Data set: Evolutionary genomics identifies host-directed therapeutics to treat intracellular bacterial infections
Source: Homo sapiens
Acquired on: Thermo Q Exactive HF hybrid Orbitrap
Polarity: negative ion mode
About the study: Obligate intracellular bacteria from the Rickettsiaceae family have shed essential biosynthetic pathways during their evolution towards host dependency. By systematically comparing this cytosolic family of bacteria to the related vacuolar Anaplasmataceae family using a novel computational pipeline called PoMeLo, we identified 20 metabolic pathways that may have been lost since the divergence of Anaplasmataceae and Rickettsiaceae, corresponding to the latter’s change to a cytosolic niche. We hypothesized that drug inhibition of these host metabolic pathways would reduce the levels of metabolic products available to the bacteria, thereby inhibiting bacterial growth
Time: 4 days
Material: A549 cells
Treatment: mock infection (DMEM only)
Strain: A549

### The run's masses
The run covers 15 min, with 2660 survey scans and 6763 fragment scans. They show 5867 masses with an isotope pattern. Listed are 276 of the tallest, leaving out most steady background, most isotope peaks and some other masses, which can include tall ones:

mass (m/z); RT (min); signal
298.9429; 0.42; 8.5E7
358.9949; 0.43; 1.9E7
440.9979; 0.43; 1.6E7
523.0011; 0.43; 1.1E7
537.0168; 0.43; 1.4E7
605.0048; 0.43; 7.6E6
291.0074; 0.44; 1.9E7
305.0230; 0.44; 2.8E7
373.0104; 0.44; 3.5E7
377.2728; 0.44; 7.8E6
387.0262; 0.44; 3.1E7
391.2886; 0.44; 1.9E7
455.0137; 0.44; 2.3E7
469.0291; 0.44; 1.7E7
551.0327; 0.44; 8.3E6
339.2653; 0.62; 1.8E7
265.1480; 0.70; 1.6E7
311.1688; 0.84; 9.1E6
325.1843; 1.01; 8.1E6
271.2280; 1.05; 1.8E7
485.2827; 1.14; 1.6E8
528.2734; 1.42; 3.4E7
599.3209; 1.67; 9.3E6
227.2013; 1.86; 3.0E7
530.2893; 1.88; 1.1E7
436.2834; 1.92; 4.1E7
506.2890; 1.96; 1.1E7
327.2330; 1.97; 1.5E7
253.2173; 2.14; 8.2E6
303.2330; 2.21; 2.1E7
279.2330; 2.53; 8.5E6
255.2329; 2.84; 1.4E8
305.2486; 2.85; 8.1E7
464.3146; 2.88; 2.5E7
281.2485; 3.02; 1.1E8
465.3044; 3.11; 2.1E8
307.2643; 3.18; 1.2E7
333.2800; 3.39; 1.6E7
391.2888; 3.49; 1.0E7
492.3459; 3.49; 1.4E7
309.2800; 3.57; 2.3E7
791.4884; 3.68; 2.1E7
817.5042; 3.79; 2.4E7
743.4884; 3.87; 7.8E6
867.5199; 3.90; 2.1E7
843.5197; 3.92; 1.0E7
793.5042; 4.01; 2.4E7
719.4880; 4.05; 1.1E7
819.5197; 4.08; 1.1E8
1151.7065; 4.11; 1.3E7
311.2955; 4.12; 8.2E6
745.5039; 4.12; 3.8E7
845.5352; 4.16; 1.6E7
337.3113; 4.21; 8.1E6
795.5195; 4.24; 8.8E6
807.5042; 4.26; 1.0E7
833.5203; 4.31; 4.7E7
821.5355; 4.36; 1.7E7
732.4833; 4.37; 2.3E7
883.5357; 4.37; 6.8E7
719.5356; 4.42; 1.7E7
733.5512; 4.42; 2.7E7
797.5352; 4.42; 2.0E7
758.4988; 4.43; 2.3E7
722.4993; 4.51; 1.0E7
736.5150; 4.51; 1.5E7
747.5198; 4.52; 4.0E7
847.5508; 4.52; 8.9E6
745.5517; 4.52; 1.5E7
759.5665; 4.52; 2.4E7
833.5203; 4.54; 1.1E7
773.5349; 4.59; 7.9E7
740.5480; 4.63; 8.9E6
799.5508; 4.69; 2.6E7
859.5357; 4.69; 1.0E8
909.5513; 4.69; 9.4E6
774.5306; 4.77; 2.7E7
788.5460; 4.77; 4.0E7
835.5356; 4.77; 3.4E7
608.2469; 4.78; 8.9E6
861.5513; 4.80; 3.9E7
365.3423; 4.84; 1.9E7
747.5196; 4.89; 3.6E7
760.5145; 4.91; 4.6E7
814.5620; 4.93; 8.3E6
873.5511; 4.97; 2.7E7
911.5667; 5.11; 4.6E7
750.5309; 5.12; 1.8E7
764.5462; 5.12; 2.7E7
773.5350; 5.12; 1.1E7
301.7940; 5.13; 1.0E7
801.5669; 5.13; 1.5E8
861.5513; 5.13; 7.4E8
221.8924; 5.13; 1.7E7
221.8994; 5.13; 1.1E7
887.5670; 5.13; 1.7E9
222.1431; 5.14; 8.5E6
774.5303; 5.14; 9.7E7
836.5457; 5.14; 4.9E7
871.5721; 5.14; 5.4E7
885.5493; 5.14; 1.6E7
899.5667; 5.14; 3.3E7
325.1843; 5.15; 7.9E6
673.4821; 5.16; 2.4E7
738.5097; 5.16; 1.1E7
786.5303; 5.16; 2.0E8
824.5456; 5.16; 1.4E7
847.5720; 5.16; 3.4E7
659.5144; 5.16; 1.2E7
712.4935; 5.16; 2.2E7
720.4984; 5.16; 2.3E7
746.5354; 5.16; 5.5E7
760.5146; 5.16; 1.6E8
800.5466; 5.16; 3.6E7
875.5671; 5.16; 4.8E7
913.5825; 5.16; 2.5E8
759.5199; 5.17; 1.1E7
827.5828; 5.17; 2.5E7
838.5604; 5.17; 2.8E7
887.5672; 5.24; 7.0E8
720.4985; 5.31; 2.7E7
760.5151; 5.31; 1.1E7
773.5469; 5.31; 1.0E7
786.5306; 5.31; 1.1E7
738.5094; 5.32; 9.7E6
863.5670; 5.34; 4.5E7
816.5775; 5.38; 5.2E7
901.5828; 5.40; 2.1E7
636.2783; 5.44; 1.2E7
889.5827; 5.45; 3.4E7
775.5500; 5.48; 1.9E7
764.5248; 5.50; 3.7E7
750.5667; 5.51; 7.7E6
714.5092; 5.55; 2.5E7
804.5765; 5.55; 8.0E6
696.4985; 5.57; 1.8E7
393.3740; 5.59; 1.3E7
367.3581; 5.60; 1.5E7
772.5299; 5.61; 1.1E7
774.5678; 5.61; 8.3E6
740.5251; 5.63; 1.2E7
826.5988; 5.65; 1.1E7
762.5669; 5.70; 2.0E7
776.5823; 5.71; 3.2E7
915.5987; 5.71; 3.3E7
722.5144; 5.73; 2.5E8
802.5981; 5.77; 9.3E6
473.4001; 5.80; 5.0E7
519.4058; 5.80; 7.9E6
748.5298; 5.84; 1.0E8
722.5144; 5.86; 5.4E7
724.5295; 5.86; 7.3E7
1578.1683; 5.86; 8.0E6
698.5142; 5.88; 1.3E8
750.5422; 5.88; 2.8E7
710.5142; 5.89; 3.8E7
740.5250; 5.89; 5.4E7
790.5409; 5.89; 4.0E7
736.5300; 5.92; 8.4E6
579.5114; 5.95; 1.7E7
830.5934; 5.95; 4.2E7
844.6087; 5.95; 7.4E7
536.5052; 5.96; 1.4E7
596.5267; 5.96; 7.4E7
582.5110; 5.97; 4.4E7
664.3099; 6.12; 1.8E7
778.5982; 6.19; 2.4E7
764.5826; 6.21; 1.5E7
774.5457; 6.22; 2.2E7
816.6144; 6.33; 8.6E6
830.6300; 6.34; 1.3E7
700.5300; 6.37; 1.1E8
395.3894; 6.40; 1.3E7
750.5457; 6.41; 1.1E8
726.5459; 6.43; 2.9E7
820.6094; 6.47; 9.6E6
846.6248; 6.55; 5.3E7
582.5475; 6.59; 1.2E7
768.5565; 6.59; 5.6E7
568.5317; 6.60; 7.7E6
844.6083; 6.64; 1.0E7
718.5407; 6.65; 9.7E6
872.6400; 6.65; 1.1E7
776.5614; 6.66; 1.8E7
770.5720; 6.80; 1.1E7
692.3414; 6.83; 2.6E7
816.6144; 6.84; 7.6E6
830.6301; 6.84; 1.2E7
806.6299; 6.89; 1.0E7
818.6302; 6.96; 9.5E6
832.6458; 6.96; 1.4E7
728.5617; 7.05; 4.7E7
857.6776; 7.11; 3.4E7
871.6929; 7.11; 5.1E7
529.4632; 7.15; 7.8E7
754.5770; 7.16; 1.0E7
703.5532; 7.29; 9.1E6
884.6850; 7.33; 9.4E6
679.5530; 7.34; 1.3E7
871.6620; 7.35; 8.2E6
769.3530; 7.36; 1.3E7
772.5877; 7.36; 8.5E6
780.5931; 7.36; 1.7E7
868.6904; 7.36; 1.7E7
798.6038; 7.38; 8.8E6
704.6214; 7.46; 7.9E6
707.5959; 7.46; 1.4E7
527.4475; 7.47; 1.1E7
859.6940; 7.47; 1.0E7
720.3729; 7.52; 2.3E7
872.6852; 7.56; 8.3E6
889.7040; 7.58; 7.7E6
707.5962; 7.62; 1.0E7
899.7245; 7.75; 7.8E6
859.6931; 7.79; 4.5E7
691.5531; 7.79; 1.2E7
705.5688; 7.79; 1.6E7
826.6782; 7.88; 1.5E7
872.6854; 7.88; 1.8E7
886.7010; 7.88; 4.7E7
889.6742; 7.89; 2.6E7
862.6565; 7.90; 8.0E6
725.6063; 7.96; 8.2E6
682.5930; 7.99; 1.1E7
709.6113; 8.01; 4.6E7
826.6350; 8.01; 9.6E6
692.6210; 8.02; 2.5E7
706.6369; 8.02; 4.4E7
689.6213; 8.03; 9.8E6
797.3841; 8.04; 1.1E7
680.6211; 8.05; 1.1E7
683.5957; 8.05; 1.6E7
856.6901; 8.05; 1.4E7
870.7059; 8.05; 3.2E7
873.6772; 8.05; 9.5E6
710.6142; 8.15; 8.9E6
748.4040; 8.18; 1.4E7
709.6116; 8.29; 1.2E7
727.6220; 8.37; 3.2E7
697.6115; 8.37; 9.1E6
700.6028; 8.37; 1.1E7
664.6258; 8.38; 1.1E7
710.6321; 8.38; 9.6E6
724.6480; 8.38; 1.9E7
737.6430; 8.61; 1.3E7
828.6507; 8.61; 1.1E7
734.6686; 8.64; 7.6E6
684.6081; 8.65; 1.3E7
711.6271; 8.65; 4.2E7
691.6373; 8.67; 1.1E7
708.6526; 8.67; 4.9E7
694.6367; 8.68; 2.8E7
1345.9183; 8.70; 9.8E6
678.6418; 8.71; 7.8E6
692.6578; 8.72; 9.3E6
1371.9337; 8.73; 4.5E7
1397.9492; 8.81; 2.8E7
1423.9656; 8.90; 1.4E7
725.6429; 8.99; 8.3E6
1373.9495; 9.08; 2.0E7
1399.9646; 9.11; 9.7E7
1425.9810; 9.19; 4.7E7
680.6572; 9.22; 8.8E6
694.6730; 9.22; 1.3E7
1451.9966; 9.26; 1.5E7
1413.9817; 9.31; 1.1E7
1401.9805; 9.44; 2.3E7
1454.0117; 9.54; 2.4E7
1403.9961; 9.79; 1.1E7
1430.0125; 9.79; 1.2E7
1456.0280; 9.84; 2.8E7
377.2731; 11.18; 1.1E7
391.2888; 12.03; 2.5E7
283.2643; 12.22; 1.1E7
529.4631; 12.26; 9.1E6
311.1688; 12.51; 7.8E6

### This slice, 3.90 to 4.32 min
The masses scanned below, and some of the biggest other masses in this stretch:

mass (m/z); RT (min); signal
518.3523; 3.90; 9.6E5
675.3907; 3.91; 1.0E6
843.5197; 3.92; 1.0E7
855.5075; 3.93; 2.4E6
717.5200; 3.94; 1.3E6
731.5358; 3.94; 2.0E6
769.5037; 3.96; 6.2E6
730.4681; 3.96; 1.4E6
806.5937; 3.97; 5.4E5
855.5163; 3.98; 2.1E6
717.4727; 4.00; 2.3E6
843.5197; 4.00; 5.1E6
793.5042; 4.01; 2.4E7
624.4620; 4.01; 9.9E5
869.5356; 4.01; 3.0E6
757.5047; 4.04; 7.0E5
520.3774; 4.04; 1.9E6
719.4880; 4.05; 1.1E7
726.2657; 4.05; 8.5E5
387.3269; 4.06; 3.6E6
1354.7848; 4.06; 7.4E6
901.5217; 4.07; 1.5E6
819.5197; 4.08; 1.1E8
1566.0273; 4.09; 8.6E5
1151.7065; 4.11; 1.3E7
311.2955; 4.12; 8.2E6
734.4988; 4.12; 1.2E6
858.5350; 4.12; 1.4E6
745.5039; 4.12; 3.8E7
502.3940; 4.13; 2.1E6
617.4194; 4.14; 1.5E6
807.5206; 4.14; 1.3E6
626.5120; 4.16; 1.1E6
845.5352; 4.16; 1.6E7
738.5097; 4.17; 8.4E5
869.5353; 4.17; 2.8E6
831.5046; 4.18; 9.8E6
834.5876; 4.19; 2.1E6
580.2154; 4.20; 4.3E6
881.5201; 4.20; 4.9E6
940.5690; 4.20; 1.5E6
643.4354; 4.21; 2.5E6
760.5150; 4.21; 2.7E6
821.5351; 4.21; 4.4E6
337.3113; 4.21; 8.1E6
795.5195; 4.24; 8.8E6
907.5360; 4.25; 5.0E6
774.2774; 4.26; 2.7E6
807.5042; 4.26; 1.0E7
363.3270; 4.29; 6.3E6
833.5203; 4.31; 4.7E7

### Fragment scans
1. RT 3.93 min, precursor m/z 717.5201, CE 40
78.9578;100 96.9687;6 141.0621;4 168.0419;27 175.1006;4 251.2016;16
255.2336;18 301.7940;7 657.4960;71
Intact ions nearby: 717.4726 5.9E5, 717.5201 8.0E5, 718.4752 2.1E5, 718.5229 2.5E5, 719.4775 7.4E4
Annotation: Fragments are those of a sphingomyelin. Mass fits SM 32:2;O2, C37H73N2O6P, as [M+HCOO]-.
Peak assignments:
  96.9687: H2O4P-
  168.0419: C8H8O4-•
  251.2016: C16H27O2-
  255.2336: C16H31O2-
  657.4960: C36H70N2O6P- loss of C2H4O2

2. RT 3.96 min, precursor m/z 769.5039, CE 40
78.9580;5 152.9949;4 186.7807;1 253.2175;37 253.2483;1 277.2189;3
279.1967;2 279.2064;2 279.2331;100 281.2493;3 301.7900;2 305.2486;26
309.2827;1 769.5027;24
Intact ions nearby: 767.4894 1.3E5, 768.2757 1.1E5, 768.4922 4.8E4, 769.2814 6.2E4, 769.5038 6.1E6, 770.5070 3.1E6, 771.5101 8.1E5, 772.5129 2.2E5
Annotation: Level 3: PG 18:2_18:2 | C42H75O10P | [M-H]-.
Peak assignments:
  78.9580: O3P-
  152.9949: C3H6O5P-
  253.2175: C16H29O2-
  279.2331: C18H31O2-
  305.2486: C20H33O2-
  769.5027: C42H74O10P- (precursor)

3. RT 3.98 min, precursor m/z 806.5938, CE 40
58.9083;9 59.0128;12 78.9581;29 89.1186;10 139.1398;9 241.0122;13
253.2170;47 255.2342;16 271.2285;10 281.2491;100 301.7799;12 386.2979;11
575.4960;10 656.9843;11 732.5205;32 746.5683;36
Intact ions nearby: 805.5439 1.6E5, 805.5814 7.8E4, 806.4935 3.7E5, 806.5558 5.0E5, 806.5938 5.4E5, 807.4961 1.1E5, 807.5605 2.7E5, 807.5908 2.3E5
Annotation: Probably PC 34:0, C42H84NO8P, as [M+HCOO]-. The spectrum may be mixed.
Peak assignments:
  78.9581: O3P-
  241.0122: C6H10O8P-
  253.2170: C16H29O2-
  271.2285: C16H31O3-
  281.2491: C18H33O2-
  746.5683: C41H81NO8P- loss of C2H4O2

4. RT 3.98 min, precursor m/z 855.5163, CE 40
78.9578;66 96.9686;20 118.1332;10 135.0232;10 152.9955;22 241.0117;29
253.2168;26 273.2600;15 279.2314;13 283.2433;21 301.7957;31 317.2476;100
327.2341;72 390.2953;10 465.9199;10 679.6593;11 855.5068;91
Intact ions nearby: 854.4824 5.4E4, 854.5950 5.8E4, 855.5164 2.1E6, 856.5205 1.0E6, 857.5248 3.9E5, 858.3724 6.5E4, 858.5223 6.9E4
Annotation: Fragments are those of a phosphatidylglycerol (or its isomer BMP). Mass fits PG 21:4_22:6, C49H77O10P, as [M-H]-. Double-bond positions are not determined.
Peak assignments:
  96.9686: H2O4P-
  152.9955: C3H6O5P-
  241.0117: C6H10O8P-
  253.2168: C16H29O2-
  283.2433: C21H31-
  317.2476: C21H33O2-

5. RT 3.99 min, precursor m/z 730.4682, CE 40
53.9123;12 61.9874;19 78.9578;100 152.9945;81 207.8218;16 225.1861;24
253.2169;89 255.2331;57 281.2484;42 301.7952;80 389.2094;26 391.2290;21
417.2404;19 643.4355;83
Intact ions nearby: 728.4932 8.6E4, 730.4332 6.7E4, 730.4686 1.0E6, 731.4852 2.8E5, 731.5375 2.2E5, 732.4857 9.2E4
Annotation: [M-H]- of PS 16:1_16:1, C38H70NO10P (rule-based lipid annotation).
Peak assignments:
  225.1861: C14H25O2-
  253.2169: C16H29O2-
  255.2331: C16H31O2-
  281.2484: C18H33O2-
  389.2094: C19H34O6P-
  417.2404: C21H38O6P-
  643.4355: C35H64O8P- loss of C3H5NO2

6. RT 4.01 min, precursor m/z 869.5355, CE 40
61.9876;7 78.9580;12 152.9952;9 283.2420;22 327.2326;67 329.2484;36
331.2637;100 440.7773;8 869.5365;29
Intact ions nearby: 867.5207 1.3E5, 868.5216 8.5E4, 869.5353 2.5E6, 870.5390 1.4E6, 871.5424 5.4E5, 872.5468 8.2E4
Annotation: [M-H]- of PG 44:10, C50H79O10P (rule-based lipid annotation).
Peak assignments:
  152.9952: C3H6O5P-
  283.2420: C21H31-
  327.2326: C22H31O2-
  329.2484: C22H33O2-
  331.2637: C22H35O2-
  869.5365: C50H78O10P- (precursor)

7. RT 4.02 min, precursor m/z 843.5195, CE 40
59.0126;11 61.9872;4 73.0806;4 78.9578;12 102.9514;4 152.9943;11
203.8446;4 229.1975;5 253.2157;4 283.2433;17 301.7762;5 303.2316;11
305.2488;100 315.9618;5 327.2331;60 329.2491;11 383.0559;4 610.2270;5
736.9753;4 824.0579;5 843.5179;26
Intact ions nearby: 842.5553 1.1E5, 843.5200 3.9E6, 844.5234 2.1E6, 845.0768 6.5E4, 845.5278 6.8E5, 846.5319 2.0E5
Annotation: Fragments are those of a phosphatidylglycerol (or its isomer BMP). Mass fits PG 20:3_22:6, C48H77O10P, as [M-H]-.
Peak assignments:
  283.2433: C21H31-
  305.2488: C20H33O2-
  327.2331: C22H31O2-
  329.2491: C22H33O2-
  843.5179: C48H76O10P- (precursor)

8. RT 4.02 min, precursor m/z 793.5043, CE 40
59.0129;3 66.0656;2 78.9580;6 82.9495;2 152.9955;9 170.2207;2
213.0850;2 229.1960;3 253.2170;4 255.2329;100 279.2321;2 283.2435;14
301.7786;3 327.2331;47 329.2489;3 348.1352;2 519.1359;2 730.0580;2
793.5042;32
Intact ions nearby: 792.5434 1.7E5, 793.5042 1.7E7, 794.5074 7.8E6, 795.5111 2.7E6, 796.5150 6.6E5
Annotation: PG 16:0_22:6, C44H75O10P, [M-H]-; phosphatidylglycerol (or its isomer BMP) by its class-specific fragments.
Peak assignments:
  152.9955: C3H6O5P-
  255.2329: C16H31O2-
  283.2435: C21H31-
  327.2331: C22H31O2-
  793.5042: C44H74O10P- (precursor)

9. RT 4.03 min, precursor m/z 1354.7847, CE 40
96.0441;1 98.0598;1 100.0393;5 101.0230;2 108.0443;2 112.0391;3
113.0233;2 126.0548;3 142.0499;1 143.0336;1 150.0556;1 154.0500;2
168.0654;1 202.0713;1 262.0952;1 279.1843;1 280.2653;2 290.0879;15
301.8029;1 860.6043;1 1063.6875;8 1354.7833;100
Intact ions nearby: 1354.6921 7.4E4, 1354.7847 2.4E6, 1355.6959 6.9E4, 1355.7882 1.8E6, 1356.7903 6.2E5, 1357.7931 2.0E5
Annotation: Composition C65H116N3O26-; not identified further.
Peak assignments:
  100.0393: C4H6NO2-
  113.0233: C3H3N3O2-•
  142.0499: C6H8NO3-
  150.0556: C8H8NO2-
  154.0500: C7H8NO3-
  202.0713: C8H12NO5-
  280.2653: C18H34NO-
  290.0879: C11H16NO8-
  860.6043: C41H86N3O15-
  1063.6875: C54H99N2O18-
  1354.7833: C65H116N3O26- (precursor)

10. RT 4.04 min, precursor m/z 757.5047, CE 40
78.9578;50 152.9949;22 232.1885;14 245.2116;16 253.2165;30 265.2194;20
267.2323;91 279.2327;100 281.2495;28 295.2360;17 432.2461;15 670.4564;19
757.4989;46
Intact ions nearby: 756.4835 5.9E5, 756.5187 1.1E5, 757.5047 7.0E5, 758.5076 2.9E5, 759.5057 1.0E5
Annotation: [M-H]- of PG 17:1_18:2, C41H75O10P (rule-based lipid annotation).
Peak assignments:
  152.9949: C3H6O5P-
  245.2116: C14H29O3-
  253.2165: C16H29O2-
  267.2323: C17H31O2-
  279.2327: C18H31O2-
  670.4564: C37H67O8P-•
  757.4989: C41H74O10P- (precursor)

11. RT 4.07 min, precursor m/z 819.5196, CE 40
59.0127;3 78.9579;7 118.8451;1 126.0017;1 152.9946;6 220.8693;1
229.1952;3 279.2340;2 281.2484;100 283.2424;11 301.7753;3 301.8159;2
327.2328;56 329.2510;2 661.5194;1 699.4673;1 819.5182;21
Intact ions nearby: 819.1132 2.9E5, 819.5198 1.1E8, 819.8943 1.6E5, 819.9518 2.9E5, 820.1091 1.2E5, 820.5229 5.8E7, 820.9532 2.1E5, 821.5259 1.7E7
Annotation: Level 3: PG 18:1_22:6 | C46H77O10P | [M-H]-.
Peak assignments:
  281.2484: C18H33O2-
  283.2424: C21H31-
  327.2328: C22H31O2-
  819.5182: C46H76O10P- (precursor)

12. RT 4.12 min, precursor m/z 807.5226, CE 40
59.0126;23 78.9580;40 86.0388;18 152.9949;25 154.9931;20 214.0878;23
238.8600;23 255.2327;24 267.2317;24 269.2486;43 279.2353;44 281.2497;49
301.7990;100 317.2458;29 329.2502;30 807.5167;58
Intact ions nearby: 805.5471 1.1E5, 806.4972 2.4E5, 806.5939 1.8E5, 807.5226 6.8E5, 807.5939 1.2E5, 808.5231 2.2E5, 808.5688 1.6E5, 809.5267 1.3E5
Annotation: Fragments are those of a phosphatidylglycerol (or its isomer BMP). Mass fits PG 17:1_22:5, C45H77O10P, as [M-H]-.
Peak assignments:
  78.9580: O3P-
  152.9949: C3H6O5P-
  255.2327: C16H31O2-
  267.2317: C17H31O2-
  269.2486: C17H33O2-
  807.5167: C45H76O10P- (precursor)

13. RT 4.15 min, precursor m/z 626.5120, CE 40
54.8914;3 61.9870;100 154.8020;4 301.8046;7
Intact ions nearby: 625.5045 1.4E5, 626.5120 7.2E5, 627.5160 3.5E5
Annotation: Likely inorganic or metal-containing ion.

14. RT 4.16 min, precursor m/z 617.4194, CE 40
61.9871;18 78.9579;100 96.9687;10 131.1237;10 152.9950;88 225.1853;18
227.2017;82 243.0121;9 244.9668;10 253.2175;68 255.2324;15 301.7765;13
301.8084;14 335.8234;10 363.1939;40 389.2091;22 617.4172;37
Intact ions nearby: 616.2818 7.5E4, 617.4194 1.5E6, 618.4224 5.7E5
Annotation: phosphatidic acid; PA 14:0_16:1; C33H63O8P; [M-H]-.
Peak assignments:
  96.9687: H2O4P-
  152.9950: C3H6O5P-
  225.1853: C14H25O2-
  227.2017: C14H27O2-
  253.2175: C16H29O2-
  255.2324: C16H31O2-
  363.1939: C17H32O6P-
  389.2091: C19H34O6P-
  617.4172: C33H62O8P- (precursor)

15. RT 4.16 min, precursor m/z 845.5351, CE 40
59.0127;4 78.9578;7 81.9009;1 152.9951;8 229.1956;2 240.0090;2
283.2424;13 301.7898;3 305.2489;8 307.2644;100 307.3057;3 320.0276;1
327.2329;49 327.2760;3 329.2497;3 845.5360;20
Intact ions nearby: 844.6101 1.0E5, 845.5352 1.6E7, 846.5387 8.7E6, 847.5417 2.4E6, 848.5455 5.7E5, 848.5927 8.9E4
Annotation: Lipid: PG 20:2_22:6 (C48H79O10P, [M-H]-). Chain lengths come from the fragments; sn-positions and double-bond positions are open.
Peak assignments:
  152.9951: C3H6O5P-
  283.2424: C21H31-
  305.2489: C20H33O2-
  307.2644: C20H35O2-
  327.2329: C22H31O2-
  845.5360: C48H78O10P- (precursor)

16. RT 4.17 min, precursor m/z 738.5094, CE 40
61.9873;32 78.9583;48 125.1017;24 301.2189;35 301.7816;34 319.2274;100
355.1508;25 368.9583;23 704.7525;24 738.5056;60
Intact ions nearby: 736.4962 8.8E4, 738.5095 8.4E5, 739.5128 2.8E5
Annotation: Composition C41H73NO8P-; not identified further. Likely class: Glycerophospholipids.
Peak assignments:
  78.9583: O3P-
  319.2274: C20H31O3-
  738.5056: C41H73NO8P- (precursor)

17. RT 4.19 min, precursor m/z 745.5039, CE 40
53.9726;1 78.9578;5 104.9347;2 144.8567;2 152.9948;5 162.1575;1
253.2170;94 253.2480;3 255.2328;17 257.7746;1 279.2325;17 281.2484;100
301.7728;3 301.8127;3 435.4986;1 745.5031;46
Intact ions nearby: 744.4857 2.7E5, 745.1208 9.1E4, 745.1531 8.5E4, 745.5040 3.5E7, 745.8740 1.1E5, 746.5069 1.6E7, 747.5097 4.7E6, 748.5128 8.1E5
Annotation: [M-H]- of PG 16:1_18:1, C40H75O10P (rule-based lipid annotation).
Peak assignments:
  152.9948: C3H6O5P-
  253.2170: C16H29O2-
  255.2328: C16H31O2-
  279.2325: C18H31O2-
  281.2484: C18H33O2-
  745.5031: C40H74O10P- (precursor)

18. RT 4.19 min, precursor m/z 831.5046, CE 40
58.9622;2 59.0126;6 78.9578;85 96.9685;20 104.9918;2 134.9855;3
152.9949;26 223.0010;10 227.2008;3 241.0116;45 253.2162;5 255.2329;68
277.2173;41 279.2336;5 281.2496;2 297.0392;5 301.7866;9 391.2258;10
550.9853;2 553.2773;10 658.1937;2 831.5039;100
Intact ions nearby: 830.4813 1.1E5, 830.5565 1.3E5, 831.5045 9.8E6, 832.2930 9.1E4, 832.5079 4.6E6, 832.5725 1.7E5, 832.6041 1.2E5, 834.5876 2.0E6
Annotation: PI 16:0_18:3, C43H77O13P, [M-H]-; phosphatidylinositol by its class-specific fragments.
Peak assignments:
  152.9949: C3H6O5P-
  223.0010: C6H8O7P-
  241.0116: C6H10O8P-
  253.2162: C16H29O2-
  255.2329: C16H31O2-
  277.2173: C18H29O2-
  279.2336: C18H31O2-
  297.0392: C16H9O6-
  391.2258: C19H36O6P-
  553.2773: C25H46O11P-
  831.5039: C43H76O13P- (precursor)

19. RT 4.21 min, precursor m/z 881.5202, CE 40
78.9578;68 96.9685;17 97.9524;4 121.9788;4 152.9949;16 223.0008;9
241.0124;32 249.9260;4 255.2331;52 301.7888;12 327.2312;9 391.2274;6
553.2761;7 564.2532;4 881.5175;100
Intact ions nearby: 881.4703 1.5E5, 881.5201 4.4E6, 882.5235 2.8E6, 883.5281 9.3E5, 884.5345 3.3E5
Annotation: The fragments point to phosphatidylinositol: PI 16:0_22:6, C47H79O13P, [M-H]-.
Peak assignments:
  152.9949: C3H6O5P-
  223.0008: C6H8O7P-
  241.0124: C6H10O8P-
  255.2331: C16H31O2-
  327.2312: C15H36O5P-
  391.2274: C26H31O3-
  881.5175: C47H78O13P- (precursor)

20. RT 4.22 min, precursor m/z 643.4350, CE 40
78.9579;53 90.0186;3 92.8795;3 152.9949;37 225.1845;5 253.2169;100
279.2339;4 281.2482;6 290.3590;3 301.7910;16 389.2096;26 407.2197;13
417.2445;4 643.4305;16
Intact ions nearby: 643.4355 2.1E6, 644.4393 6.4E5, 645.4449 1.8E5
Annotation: phosphatidic acid; PA 16:1_16:1; C35H65O8P; [M-H]-.
Peak assignments:
  152.9949: C3H6O5P-
  253.2169: C16H29O2-
  281.2482: C18H33O2-
  389.2096: C19H34O6P-
  407.2197: C19H36O7P-
  643.4305: C35H64O8P- (precursor)

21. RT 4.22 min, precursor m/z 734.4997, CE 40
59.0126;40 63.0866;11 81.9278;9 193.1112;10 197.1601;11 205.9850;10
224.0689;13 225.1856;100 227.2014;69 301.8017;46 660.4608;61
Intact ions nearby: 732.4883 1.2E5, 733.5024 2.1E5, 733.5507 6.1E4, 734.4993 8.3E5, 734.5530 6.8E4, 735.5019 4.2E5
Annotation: phosphatidylcholine; PC 14:0_14:1; C36H70NO8P; [M+CH3COO]-.
Peak assignments:
  193.1112: C11H15NO2-•
  205.9850: C5H5NO6P-
  224.0689: C7H15NO5P-
  225.1856: C14H25O2-
  227.2014: C14H27O2-
  660.4608: C35H67NO8P- loss of C3H6O2

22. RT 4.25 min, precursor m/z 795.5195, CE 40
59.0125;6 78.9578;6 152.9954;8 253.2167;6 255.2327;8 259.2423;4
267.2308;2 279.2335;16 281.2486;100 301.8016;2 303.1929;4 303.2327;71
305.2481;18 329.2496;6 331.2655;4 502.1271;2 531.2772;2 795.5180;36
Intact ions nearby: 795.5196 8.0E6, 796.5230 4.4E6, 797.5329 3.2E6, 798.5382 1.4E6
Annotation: phosphatidylglycerol (or its isomer BMP); PG 18:1_20:4; C44H77O10P; [M-H]-.
Peak assignments:
  152.9954: C3H6O5P-
  253.2167: C16H29O2-
  255.2327: C16H31O2-
  259.2423: C19H31-
  279.2335: C18H31O2-
  281.2486: C18H33O2-
  303.2327: C20H31O2-
  305.2481: C20H33O2-
  795.5180: C44H76O10P- (precursor)

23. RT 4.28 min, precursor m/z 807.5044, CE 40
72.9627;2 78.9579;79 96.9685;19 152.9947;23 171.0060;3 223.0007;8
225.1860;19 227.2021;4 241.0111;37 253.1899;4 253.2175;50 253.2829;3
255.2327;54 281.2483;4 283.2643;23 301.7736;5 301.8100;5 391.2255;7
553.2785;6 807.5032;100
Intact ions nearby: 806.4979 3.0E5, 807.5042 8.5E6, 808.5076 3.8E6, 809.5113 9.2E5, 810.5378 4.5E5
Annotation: [M-H]- of PI 32:1, C41H77O13P (rule-based lipid annotation).
Peak assignments:
  152.9947: C3H6O5P-
  223.0007: C6H8O7P-
  225.1860: C14H25O2-
  227.2021: C14H27O2-
  241.0111: C6H10O8P-
  253.2175: C16H29O2-
  255.2327: C16H31O2-
  281.2483: C18H33O2-
  283.2643: C18H35O2-
  391.2255: C19H36O6P-
  553.2785: C25H46O11P-
  807.5032: C41H76O13P- (precursor)

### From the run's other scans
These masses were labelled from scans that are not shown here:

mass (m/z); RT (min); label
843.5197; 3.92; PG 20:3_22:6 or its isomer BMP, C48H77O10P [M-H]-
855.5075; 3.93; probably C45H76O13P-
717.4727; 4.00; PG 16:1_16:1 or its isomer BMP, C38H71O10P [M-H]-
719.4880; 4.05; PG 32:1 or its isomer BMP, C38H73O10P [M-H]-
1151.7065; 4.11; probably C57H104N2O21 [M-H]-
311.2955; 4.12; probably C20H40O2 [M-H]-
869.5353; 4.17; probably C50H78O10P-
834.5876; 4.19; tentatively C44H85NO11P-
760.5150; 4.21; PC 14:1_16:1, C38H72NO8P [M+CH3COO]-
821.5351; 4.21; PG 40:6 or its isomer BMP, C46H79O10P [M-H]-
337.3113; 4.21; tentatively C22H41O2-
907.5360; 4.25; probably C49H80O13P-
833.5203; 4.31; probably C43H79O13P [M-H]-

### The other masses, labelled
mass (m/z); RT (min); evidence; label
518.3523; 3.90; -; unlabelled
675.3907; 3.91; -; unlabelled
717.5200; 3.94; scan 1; SM 32:2;O2, C37H73N2O6P [M+HCOO]-
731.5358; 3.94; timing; probably [M+CH3COO]- of the molecule that gives 717.5200 (SM 32:2;O2)
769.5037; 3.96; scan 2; PG 18:2_18:2 or its isomer BMP, C42H75O10P [M-H]-
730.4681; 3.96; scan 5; PS 16:1_16:1, C38H70NO10P [M-H]-
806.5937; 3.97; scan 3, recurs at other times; likely PC 34:0, C42H84NO8P [M+HCOO]- (the spectrum may be mixed) (perhaps background, or a peak's tail)
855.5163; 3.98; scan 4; PG 21:4_22:6 or its isomer BMP, C49H77O10P [M-H]-
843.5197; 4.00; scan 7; PG 20:3_22:6 or its isomer BMP, C48H77O10P [M-H]-
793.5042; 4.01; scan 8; PG 16:0_22:6 or its isomer BMP, C44H75O10P [M-H]-
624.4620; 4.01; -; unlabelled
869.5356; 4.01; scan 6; PG 44:10 or its isomer BMP, C50H79O10P [M-H]-
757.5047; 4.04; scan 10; PG 17:1_18:2 or its isomer BMP, C41H75O10P [M-H]-
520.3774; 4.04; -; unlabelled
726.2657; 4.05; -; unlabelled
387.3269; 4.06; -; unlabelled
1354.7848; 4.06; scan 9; C65H116N3O26-
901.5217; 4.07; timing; probably [M-H+CH3COONa]- of the molecule that gives 819.5197 (PG 18:1_22:6 or its isomer BMP)
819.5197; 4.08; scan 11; PG 18:1_22:6 or its isomer BMP, C46H77O10P [M-H]-
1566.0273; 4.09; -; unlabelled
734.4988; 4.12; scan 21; PC 14:0_14:1, C36H70NO8P [M+CH3COO]-
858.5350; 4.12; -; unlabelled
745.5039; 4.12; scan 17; PG 16:1_18:1 or its isomer BMP, C40H75O10P [M-H]-
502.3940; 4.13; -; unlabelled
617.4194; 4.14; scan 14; PA 14:0_16:1, C33H63O8P [M-H]-
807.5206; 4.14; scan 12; PG 17:1_22:5 or its isomer BMP, C45H77O10P [M-H]-
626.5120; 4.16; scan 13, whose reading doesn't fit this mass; unlabelled
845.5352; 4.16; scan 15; PG 20:2_22:6 or its isomer BMP, C48H79O10P [M-H]-
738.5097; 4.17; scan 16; C41H73NO8P-
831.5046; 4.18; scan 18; PI 16:0_18:3, C43H77O13P [M-H]-
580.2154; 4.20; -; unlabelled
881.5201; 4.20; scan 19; PI 16:0_22:6, C47H79O13P [M-H]-
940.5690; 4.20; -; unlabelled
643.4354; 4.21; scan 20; PA 16:1_16:1, C35H65O8P [M-H]-
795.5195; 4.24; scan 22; PG 18:1_20:4 or its isomer BMP, C44H77O10P [M-H]-
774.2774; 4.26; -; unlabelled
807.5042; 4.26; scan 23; PI 32:1, C41H77O13P [M-H]-
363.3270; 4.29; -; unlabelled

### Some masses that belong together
- At 3.94 min, 2 masses probably come from one molecule, SM 32:2;O2 (C37H73N2O6P): 717.5200 [M+HCOO]- and 731.5358 [M+CH3COO]-.
- At 4.08 min, 2 masses probably come from one molecule, PG 18:1_22:6 or its isomer BMP (C46H77O10P): 819.5197 [M-H]- and 901.5217 [M-H+CH3COONa]-.